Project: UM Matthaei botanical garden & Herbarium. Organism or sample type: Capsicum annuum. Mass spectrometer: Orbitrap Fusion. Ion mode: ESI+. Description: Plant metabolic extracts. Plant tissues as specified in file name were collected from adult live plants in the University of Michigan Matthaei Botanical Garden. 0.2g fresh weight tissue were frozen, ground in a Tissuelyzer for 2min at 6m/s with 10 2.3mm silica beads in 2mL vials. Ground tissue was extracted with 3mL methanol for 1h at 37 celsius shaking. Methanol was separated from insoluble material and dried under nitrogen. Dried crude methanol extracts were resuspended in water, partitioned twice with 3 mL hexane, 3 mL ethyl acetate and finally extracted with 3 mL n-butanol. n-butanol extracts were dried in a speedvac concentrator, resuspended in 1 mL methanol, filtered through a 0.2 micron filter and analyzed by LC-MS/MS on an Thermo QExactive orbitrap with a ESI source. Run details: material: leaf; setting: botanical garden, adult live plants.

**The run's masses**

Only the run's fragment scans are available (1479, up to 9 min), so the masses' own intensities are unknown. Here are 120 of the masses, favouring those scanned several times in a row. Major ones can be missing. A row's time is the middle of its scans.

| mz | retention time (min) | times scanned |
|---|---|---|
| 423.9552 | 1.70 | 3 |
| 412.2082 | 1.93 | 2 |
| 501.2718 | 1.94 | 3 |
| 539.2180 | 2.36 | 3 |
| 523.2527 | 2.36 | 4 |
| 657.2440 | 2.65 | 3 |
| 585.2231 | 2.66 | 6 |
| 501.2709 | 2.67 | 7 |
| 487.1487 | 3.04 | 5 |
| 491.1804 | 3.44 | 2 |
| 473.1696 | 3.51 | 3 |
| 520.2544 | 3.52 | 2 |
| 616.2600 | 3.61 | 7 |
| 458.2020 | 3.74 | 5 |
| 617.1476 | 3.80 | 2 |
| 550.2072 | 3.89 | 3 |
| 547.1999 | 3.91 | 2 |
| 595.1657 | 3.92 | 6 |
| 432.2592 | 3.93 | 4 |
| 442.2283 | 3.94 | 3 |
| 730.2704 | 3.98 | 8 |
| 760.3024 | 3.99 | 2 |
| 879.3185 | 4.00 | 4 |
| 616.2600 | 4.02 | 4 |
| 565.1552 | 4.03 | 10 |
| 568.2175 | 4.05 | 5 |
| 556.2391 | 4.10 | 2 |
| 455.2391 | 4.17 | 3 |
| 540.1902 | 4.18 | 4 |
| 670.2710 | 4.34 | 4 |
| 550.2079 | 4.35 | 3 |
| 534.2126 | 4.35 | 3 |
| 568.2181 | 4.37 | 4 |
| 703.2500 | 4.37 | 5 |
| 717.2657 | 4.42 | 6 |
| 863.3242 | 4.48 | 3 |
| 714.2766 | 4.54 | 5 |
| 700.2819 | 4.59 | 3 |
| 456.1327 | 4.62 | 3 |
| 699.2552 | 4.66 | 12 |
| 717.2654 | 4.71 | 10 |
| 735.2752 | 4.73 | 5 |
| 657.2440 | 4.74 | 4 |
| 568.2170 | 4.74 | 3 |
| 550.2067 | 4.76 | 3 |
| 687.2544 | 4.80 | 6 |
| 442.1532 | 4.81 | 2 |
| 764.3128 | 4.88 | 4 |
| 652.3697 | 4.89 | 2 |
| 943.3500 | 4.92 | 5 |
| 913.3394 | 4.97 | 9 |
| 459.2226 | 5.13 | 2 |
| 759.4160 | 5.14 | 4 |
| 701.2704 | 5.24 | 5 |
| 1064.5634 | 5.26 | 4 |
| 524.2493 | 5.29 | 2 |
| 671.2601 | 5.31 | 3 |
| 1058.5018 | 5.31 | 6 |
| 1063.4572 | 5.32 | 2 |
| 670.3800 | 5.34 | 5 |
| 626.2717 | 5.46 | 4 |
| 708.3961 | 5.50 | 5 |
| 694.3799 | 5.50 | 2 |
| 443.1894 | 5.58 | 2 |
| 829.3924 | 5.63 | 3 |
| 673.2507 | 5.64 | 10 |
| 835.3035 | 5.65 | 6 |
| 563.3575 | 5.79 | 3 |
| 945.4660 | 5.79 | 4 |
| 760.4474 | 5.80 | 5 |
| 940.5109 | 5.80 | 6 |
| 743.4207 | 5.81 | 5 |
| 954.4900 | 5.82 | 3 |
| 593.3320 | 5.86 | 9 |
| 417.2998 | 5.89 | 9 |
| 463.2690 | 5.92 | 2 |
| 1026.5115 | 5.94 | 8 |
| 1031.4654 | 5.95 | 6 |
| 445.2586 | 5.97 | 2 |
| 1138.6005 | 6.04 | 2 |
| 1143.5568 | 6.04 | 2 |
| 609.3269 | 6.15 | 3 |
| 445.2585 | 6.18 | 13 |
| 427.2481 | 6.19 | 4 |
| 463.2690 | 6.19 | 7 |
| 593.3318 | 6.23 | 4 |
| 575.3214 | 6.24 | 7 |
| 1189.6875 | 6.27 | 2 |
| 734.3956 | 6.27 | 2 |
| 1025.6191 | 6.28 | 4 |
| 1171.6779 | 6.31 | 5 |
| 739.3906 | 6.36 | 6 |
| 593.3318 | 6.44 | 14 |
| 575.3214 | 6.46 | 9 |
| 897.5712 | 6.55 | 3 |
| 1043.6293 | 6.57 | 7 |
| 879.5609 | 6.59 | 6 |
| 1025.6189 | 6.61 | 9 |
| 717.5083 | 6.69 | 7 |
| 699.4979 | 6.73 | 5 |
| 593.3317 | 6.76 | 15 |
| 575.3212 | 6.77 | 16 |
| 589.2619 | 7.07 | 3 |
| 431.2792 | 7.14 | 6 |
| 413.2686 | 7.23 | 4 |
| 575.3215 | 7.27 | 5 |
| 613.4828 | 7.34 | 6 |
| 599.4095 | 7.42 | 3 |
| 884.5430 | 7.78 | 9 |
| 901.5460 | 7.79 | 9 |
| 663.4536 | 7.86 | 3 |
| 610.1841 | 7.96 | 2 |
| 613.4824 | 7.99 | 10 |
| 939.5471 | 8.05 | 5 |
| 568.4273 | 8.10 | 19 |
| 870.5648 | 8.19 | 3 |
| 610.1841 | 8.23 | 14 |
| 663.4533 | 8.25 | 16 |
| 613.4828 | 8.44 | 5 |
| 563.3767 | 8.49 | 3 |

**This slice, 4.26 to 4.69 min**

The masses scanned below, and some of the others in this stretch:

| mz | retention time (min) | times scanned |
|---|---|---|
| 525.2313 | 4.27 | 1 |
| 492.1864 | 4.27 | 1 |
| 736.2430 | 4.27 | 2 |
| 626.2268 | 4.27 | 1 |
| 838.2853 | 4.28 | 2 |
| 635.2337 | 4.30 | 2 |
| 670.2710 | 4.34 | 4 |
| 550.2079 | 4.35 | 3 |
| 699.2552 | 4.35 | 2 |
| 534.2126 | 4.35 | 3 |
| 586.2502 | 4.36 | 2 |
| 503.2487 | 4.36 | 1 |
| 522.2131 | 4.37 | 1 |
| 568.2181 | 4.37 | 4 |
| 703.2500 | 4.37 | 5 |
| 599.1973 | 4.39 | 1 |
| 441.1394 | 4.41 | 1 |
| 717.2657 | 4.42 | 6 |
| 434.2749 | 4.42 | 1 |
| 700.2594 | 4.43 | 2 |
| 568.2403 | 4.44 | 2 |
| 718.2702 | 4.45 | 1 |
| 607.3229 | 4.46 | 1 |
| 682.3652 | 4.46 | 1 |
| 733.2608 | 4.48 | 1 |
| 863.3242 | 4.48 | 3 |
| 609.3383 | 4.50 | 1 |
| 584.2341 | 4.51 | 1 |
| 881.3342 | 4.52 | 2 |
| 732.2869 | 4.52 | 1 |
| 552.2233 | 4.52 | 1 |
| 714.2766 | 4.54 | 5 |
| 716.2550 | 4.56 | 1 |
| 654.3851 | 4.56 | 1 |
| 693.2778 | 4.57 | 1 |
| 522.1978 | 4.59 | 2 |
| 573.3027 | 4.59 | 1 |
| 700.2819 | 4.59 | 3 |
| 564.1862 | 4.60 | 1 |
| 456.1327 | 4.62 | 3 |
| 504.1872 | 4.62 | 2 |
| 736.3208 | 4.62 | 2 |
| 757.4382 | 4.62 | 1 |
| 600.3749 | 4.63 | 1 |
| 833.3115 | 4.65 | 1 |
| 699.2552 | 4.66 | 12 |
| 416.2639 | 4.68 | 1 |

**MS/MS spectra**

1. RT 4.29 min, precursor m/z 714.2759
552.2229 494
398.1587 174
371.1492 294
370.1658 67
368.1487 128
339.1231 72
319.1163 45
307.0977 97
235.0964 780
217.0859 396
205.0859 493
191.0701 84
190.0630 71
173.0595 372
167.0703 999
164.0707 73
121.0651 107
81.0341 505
Losses from the precursor: C6H10O5 to 552.2229. Small ions: 167.0703 C9H11O3+, 121.0651 C8H9O+. Formula: undetermined. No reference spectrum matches.

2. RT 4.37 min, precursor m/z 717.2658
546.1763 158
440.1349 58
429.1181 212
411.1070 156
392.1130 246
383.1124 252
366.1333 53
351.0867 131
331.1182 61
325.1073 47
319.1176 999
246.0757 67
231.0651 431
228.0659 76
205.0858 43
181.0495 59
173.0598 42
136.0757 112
Ion C38H41N2O12+, likely [M+H]+ of C38H40N2O12; structure open. Class: Aryltetralin lignans. A better scan would help confirm this.
Candidates for C38H40N2O12 [M+H]+, with the chance of each: COc1cc(C2c3c(cc(OC)c(O)c3OC)C=C(C(=O)NCC(O)c3ccc(O)cc3)C2C(=O)NCC(O)c2ccc(O)cc2)cc(OC)c1O (in silico) 0.16; none of these 0.84
Peaks: 136.0757: C8H10NO+; 173.0598: C11H9O2+; 181.0495: C9H9O4+; 205.0858: C12H13O3+; 228.0659: C13H10NO3+; 231.0651: C13H11O4+; 246.0757: C13H12NO4+; 319.1176: C17H19O6+; 325.1073: C19H17O5+; 331.1182: C18H19O6+; 351.0867: C20H15O6+; 366.1333: C21H20NO5+; 383.1124: C21H19O7+; 392.1130: C22H18NO6+; 411.1070: C22H19O8+; 429.1181: C22H21O9+; 440.1349: C23H22NO8+; 546.1763: C30H28NO9+

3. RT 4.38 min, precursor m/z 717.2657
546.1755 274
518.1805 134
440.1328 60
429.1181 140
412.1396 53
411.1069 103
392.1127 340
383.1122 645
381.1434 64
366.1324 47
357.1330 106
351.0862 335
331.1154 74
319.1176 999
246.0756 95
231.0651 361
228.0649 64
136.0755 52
Ion C38H41N2O12+, likely [M+H]+ of C38H40N2O12; structure open. Class: Aryltetralin lignans.
Candidates for C38H40N2O12 [M+H]+, with the chance of each: COc1cc(C2c3c(cc(OC)c(O)c3OC)C=C(C(=O)NCC(O)c3ccc(O)cc3)C2C(=O)NCC(O)c2ccc(O)cc2)cc(OC)c1O (in silico) 0.20; none of these 0.80
Peaks: 136.0755: C8H10NO+; 228.0649: C13H10NO3+; 231.0651: C13H11O4+; 246.0756: C13H12NO4+; 319.1176: C17H19O6+; 351.0862: C20H15O6+; 357.1330: C20H21O6+; 383.1122: C21H19O7+; 392.1127: C22H18NO6+; 411.1069: C22H19O8+; 412.1396: C22H22NO7+; 429.1181: C22H21O9+; 518.1805: C29H28NO8+; 546.1755: C30H28NO9+

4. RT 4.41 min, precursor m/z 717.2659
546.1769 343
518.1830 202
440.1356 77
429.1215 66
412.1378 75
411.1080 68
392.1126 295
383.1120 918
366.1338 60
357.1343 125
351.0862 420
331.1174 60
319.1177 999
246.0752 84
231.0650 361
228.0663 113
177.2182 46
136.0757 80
Ion C38H41N2O12+, likely [M+H]+ of C38H40N2O12; structure open. Class: Aryltetralin lignans.
Candidates for C38H40N2O12 [M+H]+, with the chance of each: COc1cc(C2c3c(cc(OC)c(O)c3OC)C=C(C(=O)NCC(O)c3ccc(O)cc3)C2C(=O)NCC(O)c2ccc(O)cc2)cc(OC)c1O (in silico) 0.20; none of these 0.80
Peaks: 136.0757: C8H10NO+; 228.0663: C13H10NO3+; 231.0650: C13H11O4+; 246.0752: C13H12NO4+; 319.1177: C17H19O6+; 331.1174: C18H19O6+; 351.0862: C20H15O6+; 357.1343: C20H21O6+; 366.1338: C21H20NO5+; 383.1120: C21H19O7+; 392.1126: C22H18NO6+; 411.1080: C22H19O8+; 440.1356: C23H22NO8+; 518.1830: C32H26N2O5+•; 546.1769: C30H28NO9+

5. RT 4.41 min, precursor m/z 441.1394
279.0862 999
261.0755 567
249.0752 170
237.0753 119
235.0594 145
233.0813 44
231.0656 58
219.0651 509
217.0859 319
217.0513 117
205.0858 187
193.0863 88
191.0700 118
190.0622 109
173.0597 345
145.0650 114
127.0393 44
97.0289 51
The ion is C20H25O11+.
Peaks: 97.0289: C5H5O2+; 127.0393: C6H7O3+; 145.0650: C10H9O+; 173.0597: C11H9O2+; 190.0622: C11H10O3+•; 191.0700: C11H11O3+; 193.0863: C11H13O3+; 205.0858: C12H13O3+; 217.0859: C13H13O3+; 219.0651: C12H11O4+; 231.0656: C13H11O4+; 233.0813: C13H13O4+; 235.0594: C12H11O5+; 237.0753: C12H13O5+; 249.0752: C13H13O5+; 261.0755: C14H13O5+; 279.0862: C14H15O6+

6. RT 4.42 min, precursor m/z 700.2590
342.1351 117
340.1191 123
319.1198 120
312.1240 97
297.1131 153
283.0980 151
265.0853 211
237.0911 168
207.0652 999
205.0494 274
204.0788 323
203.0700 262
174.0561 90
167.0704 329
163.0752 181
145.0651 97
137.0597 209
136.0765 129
Best ion formula, uncertain: C33H43NNaO14+. Another ion of the same compound would help confirm this.
Peaks: 136.0765: C8H10NO+; 137.0597: C8H9O2+; 145.0651: C10H9O+; 163.0752: C10H11O2+; 167.0704: C9H11O3+; 203.0700: C12H11O3+; 204.0788: C13H11NNa+; 205.0494: C11H9O4+; 207.0652: C11H11O4+; 237.0911: C16H13O2+; 265.0853: C17H13O3+; 297.1131: C18H17O4+; 312.1240: C18H18NO4+; 319.1198: C20H17NO3+•; 340.1191: C19H18NO5+

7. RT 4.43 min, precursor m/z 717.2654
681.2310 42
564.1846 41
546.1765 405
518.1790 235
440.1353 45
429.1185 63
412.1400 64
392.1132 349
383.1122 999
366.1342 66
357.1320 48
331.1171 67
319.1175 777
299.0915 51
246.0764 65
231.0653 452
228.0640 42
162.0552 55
Ion C38H41N2O12+, likely [M+H]+ of C38H40N2O12; structure open. Class: Aryltetralin lignans.
Candidates for C38H40N2O12 [M+H]+, with the chance of each: COc1cc(C2c3c(cc(OC)c(O)c3OC)C=C(C(=O)NCC(O)c3ccc(O)cc3)C2C(=O)NCC(O)c2ccc(O)cc2)cc(OC)c1O (in silico) 0.20; none of these 0.80
Peaks: 162.0552: C9H8NO2+; 231.0653: C13H11O4+; 246.0764: C13H12NO4+; 299.0915: C17H15O5+; 319.1175: C17H19O6+; 331.1171: C18H19O6+; 366.1342: C21H20NO5+; 383.1122: C21H19O7+; 392.1132: C22H18NO6+; 412.1400: C22H22NO7+; 429.1185: C22H21O9+; 440.1353: C23H22NO8+; 518.1790: C26H30O11+•; 546.1765: C30H28NO9+

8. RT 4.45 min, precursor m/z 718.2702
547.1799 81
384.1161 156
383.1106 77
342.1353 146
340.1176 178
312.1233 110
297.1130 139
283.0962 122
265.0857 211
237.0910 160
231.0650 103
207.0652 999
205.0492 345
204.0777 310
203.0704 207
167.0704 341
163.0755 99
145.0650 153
Ion C38H41N2O12+, likely [M+H]+ of C38H40N2O12; structure open. What was isolated is the M+1 isotope of that ion.

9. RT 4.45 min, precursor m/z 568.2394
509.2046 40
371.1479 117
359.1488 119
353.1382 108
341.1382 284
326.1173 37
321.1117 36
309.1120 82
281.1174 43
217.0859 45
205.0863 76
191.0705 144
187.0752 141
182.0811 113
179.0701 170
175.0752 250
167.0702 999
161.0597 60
[M+NH4]+ of C27H34O12; a weak lead is Scorzonoside, COc1cc(C2Oc3c(OC)cc(C=CCO)cc3C2CO)cc(OC)c1OC1OC(CO)C(O)C(O)C1O or something close to it.
Candidates for C27H34O12 [M+NH4]+, with the chance of each: Scorzonoside, COc1cc(C2Oc3c(OC)cc(C=CCO)cc3C2CO)cc(OC)c1OC1OC(CO)C(O)C(O)C1O 0.13; COc1cc(C2Oc3c(OC)cc(C=CCO)cc3C2COC2OC(CO)C(O)C(O)C2O)cc(OC)c1O 0.04; none of these 0.83
Peaks: 161.0597: C10H9O2+; 167.0702: C9H11O3+; 175.0752: C11H11O2+; 179.0701: C10H11O3+; 182.0811: C9H12NO3+; 187.0752: C12H11O2+; 191.0705: C11H11O3+; 205.0863: C12H13O3+; 217.0859: C13H13O3+; 281.1174: C18H17O3+; 309.1120: C19H17O4+; 341.1382: C20H21O5+; 359.1488: C20H23O6+

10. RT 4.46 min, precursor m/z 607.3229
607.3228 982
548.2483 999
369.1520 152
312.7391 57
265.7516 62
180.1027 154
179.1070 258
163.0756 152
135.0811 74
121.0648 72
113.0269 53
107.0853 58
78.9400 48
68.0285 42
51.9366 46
Small ions: 121.0648 C8H9O+, 107.0853 C8H11+. Formula: undetermined. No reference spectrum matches.

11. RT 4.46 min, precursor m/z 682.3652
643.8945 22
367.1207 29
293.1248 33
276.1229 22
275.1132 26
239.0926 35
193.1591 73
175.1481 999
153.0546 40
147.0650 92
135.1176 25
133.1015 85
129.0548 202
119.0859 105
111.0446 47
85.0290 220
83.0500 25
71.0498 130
Small ions: 147.0650 C6H11O4+, 133.1015 C10H13+, 129.0548 C6H9O3+, 119.0859 C9H11+. Formula: undetermined. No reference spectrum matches.

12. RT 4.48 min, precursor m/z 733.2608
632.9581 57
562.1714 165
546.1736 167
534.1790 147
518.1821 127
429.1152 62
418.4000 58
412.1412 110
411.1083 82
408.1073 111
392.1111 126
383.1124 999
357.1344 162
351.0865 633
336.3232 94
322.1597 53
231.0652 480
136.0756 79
Small ions: 136.0756 C8H10NO+. Tentative formulas, best first: C38H41N2O13+, score 0.27. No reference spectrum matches.

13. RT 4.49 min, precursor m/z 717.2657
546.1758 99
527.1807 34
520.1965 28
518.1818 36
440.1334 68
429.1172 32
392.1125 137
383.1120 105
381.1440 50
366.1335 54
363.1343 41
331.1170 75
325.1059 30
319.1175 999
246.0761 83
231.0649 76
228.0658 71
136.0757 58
Ion C38H41N2O12+, likely [M+H]+ of C38H40N2O12; structure open. Class: Aryltetralin lignans. A better scan would help confirm this.
Candidates for C38H40N2O12 [M+H]+, with the chance of each: COc1cc(C2c3c(cc(OC)c(O)c3OC)C=C(C(=O)NCC(O)c3ccc(O)cc3)C2C(=O)NCC(O)c2ccc(O)cc2)cc(OC)c1O (in silico) 0.16; none of these 0.84
Peaks: 136.0757: C8H10NO+; 228.0658: C13H10NO3+; 231.0649: C13H11O4+; 246.0761: C13H12NO4+; 319.1175: C17H19O6+; 331.1170: C18H19O6+; 363.1343: C21H19N2O4+; 366.1335: C21H20NO5+; 381.1440: C21H21N2O5+; 383.1120: C21H19O7+; 392.1125: C22H18NO6+; 440.1334: C23H22NO8+; 546.1758: C30H28NO9+

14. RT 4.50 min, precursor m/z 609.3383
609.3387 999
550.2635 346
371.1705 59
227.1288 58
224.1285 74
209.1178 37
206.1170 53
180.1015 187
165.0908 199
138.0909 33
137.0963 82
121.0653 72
Small ions: 137.0963 C9H13O+, 121.0653 C8H9O+. Formula: undetermined. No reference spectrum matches.

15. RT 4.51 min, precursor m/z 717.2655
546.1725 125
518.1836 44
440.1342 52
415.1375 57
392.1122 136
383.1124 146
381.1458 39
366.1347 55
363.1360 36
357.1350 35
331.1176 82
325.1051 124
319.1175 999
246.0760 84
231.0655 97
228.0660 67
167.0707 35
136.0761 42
Ion C38H41N2O12+, likely [M+H]+ of C38H40N2O12; structure open. A better scan would help confirm this.
Candidates for C38H40N2O12 [M+H]+, with the chance of each: COc1cc(C2c3c(cc(OC)c(O)c3OC)C=C(C(=O)NCC(O)c3ccc(O)cc3)C2C(=O)NCC(O)c2ccc(O)cc2)cc(OC)c1O (in silico) 0.16; none of these 0.84
Peaks: 136.0761: C8H10NO+; 228.0660: C13H10NO3+; 231.0655: C13H11O4+; 246.0760: C13H12NO4+; 319.1175: C17H19O6+; 331.1176: C18H19O6+; 366.1347: C21H20NO5+; 383.1124: C21H19O7+; 392.1122: C22H18NO6+; 440.1342: C23H22NO8+; 546.1725: C27H30O12+•

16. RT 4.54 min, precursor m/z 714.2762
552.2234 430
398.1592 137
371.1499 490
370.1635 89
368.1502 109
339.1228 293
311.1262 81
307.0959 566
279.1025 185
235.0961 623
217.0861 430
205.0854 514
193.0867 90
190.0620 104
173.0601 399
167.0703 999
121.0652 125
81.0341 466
Losses from the precursor: C6H10O5 to 552.2234. Small ions: 167.0703 C9H11O3+, 121.0652 C8H9O+. Formula: undetermined. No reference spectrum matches.

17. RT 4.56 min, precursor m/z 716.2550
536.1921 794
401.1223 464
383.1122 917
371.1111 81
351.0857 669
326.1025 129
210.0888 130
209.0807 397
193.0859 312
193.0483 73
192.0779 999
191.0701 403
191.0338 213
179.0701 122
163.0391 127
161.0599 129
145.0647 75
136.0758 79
Losses from the precursor: C6H12O6 to 536.1921. Tentative formulas, best first: C35H42NO15+, score 0.62. If C35H42NO15+: peaks explained: 536.1921 C29H30NO9+, 401.1223 C21H21O8+, 383.1122 C21H19O7+, 351.0857 C20H15O6+, 326.1025 C18H16NO5+, 209.0807 C11H13O4+, 193.0859 C11H13O3+, 191.0701 C11H11O3+, 191.0338 C10H7O4+, 179.0701 C10H11O3+, 163.0391 C9H7O3+, 161.0599 C10H9O2+, 145.0647 C10H9O+. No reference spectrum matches.

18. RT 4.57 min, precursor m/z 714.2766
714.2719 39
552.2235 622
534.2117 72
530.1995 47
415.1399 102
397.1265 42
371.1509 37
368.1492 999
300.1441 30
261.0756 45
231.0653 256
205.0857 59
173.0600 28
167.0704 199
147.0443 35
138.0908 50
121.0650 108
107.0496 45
Losses from the precursor: C6H10O5 to 552.2235. Small ions: 167.0704 C9H11O3+, 121.0650 C8H9O+. Formula: undetermined. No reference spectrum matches.

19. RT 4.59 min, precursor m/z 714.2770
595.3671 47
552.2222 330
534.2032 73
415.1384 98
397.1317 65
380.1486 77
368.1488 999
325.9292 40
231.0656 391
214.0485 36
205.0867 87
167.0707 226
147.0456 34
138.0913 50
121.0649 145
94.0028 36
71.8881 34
Small ions: 167.0707 C9H11O3+, 121.0649 C8H9O+. Formula: undetermined. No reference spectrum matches.

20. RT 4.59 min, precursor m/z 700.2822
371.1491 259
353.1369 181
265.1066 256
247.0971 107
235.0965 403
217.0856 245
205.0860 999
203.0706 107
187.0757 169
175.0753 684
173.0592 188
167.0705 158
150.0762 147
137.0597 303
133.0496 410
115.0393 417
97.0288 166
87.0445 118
Ion C32H46NO16+, likely [M+NH4]+ of C32H42O16; structure open.
Peaks: 87.0445: C4H7O2+; 97.0288: C5H5O2+; 115.0393: C5H7O3+; 133.0496: C5H9O4+; 137.0597: C8H9O2+; 150.0762: C5H12NO4+; 167.0705: C9H11O3+; 173.0592: C11H9O2+; 175.0753: C11H11O2+; 187.0757: C12H11O2+; 203.0706: C12H11O3+; 205.0860: C12H13O3+; 217.0856: C13H13O3+; 235.0965: C13H15O4+; 247.0971: C14H15O4+; 265.1066: C14H17O5+; 371.1491: C21H23O6+

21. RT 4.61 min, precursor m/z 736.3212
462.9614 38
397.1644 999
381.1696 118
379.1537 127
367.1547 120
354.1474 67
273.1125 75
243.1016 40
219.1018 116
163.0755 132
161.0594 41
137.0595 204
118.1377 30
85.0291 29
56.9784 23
Tentative formulas, best first: C27H55NNaO20+, score 0.17. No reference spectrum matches.

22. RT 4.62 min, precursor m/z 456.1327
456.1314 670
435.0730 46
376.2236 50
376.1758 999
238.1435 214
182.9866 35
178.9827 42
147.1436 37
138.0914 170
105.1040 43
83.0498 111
Losses from the precursor: SO3 to 376.1758. Tentative formulas, best first: C20H26NO9S+, score 0.65. If C20H26NO9S+: assigned ions: 376.1758 C20H26NO6+, 238.1435 C13H20NO3+, 178.9827 C4H3O8+, 83.0498 C5H7O+. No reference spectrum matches.

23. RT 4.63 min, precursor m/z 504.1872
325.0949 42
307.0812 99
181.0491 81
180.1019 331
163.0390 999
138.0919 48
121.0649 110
Best ion formula, uncertain: C25H30NO10+. Another ion of the same compound would help confirm this.
Peaks: 121.0649: C8H9O+; 138.0919: C8H12NO+; 163.0390: C9H7O3+; 180.1019: C10H14NO2+; 181.0491: C9H9O4+; 307.0812: C15H15O7+

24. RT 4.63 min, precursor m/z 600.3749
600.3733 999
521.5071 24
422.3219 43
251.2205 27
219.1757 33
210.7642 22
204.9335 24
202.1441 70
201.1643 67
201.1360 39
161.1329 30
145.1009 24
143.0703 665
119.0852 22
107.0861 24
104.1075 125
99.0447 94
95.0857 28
Small ions: 143.0703 C7H11O3+, 104.1075 C5H14NO+. Tentative formulas, best first: C31H54NO10+, score 0.49. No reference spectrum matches.

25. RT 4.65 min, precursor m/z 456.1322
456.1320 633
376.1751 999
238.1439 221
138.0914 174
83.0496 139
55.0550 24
Losses from the precursor: SO3 to 376.1751. Tentative formulas, best first: C20H26NO9S+, score 0.85. If C20H26NO9S+: assigned ions: 376.1751 C20H26NO6+, 238.1439 C13H20NO3+, 83.0496 C5H7O+. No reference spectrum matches.

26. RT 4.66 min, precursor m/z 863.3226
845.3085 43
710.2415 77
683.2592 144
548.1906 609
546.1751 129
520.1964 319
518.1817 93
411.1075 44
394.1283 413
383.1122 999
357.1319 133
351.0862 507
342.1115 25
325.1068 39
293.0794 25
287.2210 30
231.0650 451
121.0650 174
Losses from the precursor: C6H12O6 to 683.2592. Small ions: 121.0650 C8H9O+. Formula: undetermined. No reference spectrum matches.

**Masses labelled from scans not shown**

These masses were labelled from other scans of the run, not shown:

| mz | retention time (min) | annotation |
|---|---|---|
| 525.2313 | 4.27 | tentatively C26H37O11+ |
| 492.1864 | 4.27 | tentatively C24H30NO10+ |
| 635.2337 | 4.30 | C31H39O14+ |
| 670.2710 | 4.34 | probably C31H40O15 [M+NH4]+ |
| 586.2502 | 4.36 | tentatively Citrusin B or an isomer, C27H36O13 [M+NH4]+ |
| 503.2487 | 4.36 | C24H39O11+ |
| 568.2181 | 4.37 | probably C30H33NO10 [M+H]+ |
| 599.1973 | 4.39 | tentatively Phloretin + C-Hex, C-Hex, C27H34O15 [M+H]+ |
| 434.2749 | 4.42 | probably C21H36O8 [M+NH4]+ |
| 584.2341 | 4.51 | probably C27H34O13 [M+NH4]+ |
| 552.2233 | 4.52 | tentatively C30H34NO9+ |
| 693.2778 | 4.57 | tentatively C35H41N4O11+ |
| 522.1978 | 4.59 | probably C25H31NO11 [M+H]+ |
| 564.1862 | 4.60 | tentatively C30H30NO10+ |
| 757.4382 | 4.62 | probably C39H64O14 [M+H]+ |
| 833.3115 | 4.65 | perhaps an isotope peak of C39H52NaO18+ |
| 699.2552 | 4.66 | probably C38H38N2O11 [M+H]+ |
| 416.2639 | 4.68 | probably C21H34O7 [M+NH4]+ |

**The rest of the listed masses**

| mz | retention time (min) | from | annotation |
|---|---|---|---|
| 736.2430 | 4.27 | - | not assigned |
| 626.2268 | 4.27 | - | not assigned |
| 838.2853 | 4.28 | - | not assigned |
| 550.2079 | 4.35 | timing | probably [M+H-H2O]+ of the molecule that gives 568.2181 (C30H33NO10) |
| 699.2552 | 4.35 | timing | probably [M+H-H2O]+ of the molecule that gives 717.2657 (C38H40N2O12) |
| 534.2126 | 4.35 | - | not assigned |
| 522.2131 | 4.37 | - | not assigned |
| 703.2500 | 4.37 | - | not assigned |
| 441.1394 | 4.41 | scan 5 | C20H25O11+ |
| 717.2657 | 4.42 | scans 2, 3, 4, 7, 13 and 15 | probably C38H40N2O12 [M+H]+ |
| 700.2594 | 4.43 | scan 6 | tentatively C33H43NNaO14+ |
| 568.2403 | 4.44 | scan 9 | tentatively Scorzonoside or an isomer, C27H34O12 [M+NH4]+ |
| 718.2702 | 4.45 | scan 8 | perhaps an isotope peak of C38H41N2O12+ |
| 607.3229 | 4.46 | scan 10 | not assigned |
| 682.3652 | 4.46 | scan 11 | not assigned |
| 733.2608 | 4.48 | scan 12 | not assigned |
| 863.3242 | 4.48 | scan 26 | not assigned |
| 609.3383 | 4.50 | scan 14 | not assigned |
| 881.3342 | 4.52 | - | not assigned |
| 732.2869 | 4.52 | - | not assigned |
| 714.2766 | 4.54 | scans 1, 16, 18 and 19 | not assigned |
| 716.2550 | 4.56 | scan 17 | not assigned |
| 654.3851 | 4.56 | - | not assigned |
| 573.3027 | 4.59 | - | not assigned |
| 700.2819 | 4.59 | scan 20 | probably C32H42O16 [M+NH4]+ |
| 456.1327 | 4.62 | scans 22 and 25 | not assigned |
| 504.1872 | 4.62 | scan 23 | tentatively C25H30NO10+ |
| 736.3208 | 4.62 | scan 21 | not assigned |
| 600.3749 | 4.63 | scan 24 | not assigned |

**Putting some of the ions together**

- At 4.37 min, 2 masses probably come from one molecule, C30H33NO10: 568.2181 [M+H]+ and 550.2079 [M+H-H2O]+.
- At 4.42 min, 2 masses probably come from one molecule, C38H40N2O12: 717.2657 [M+H]+ and 699.2552 [M+H-H2O]+.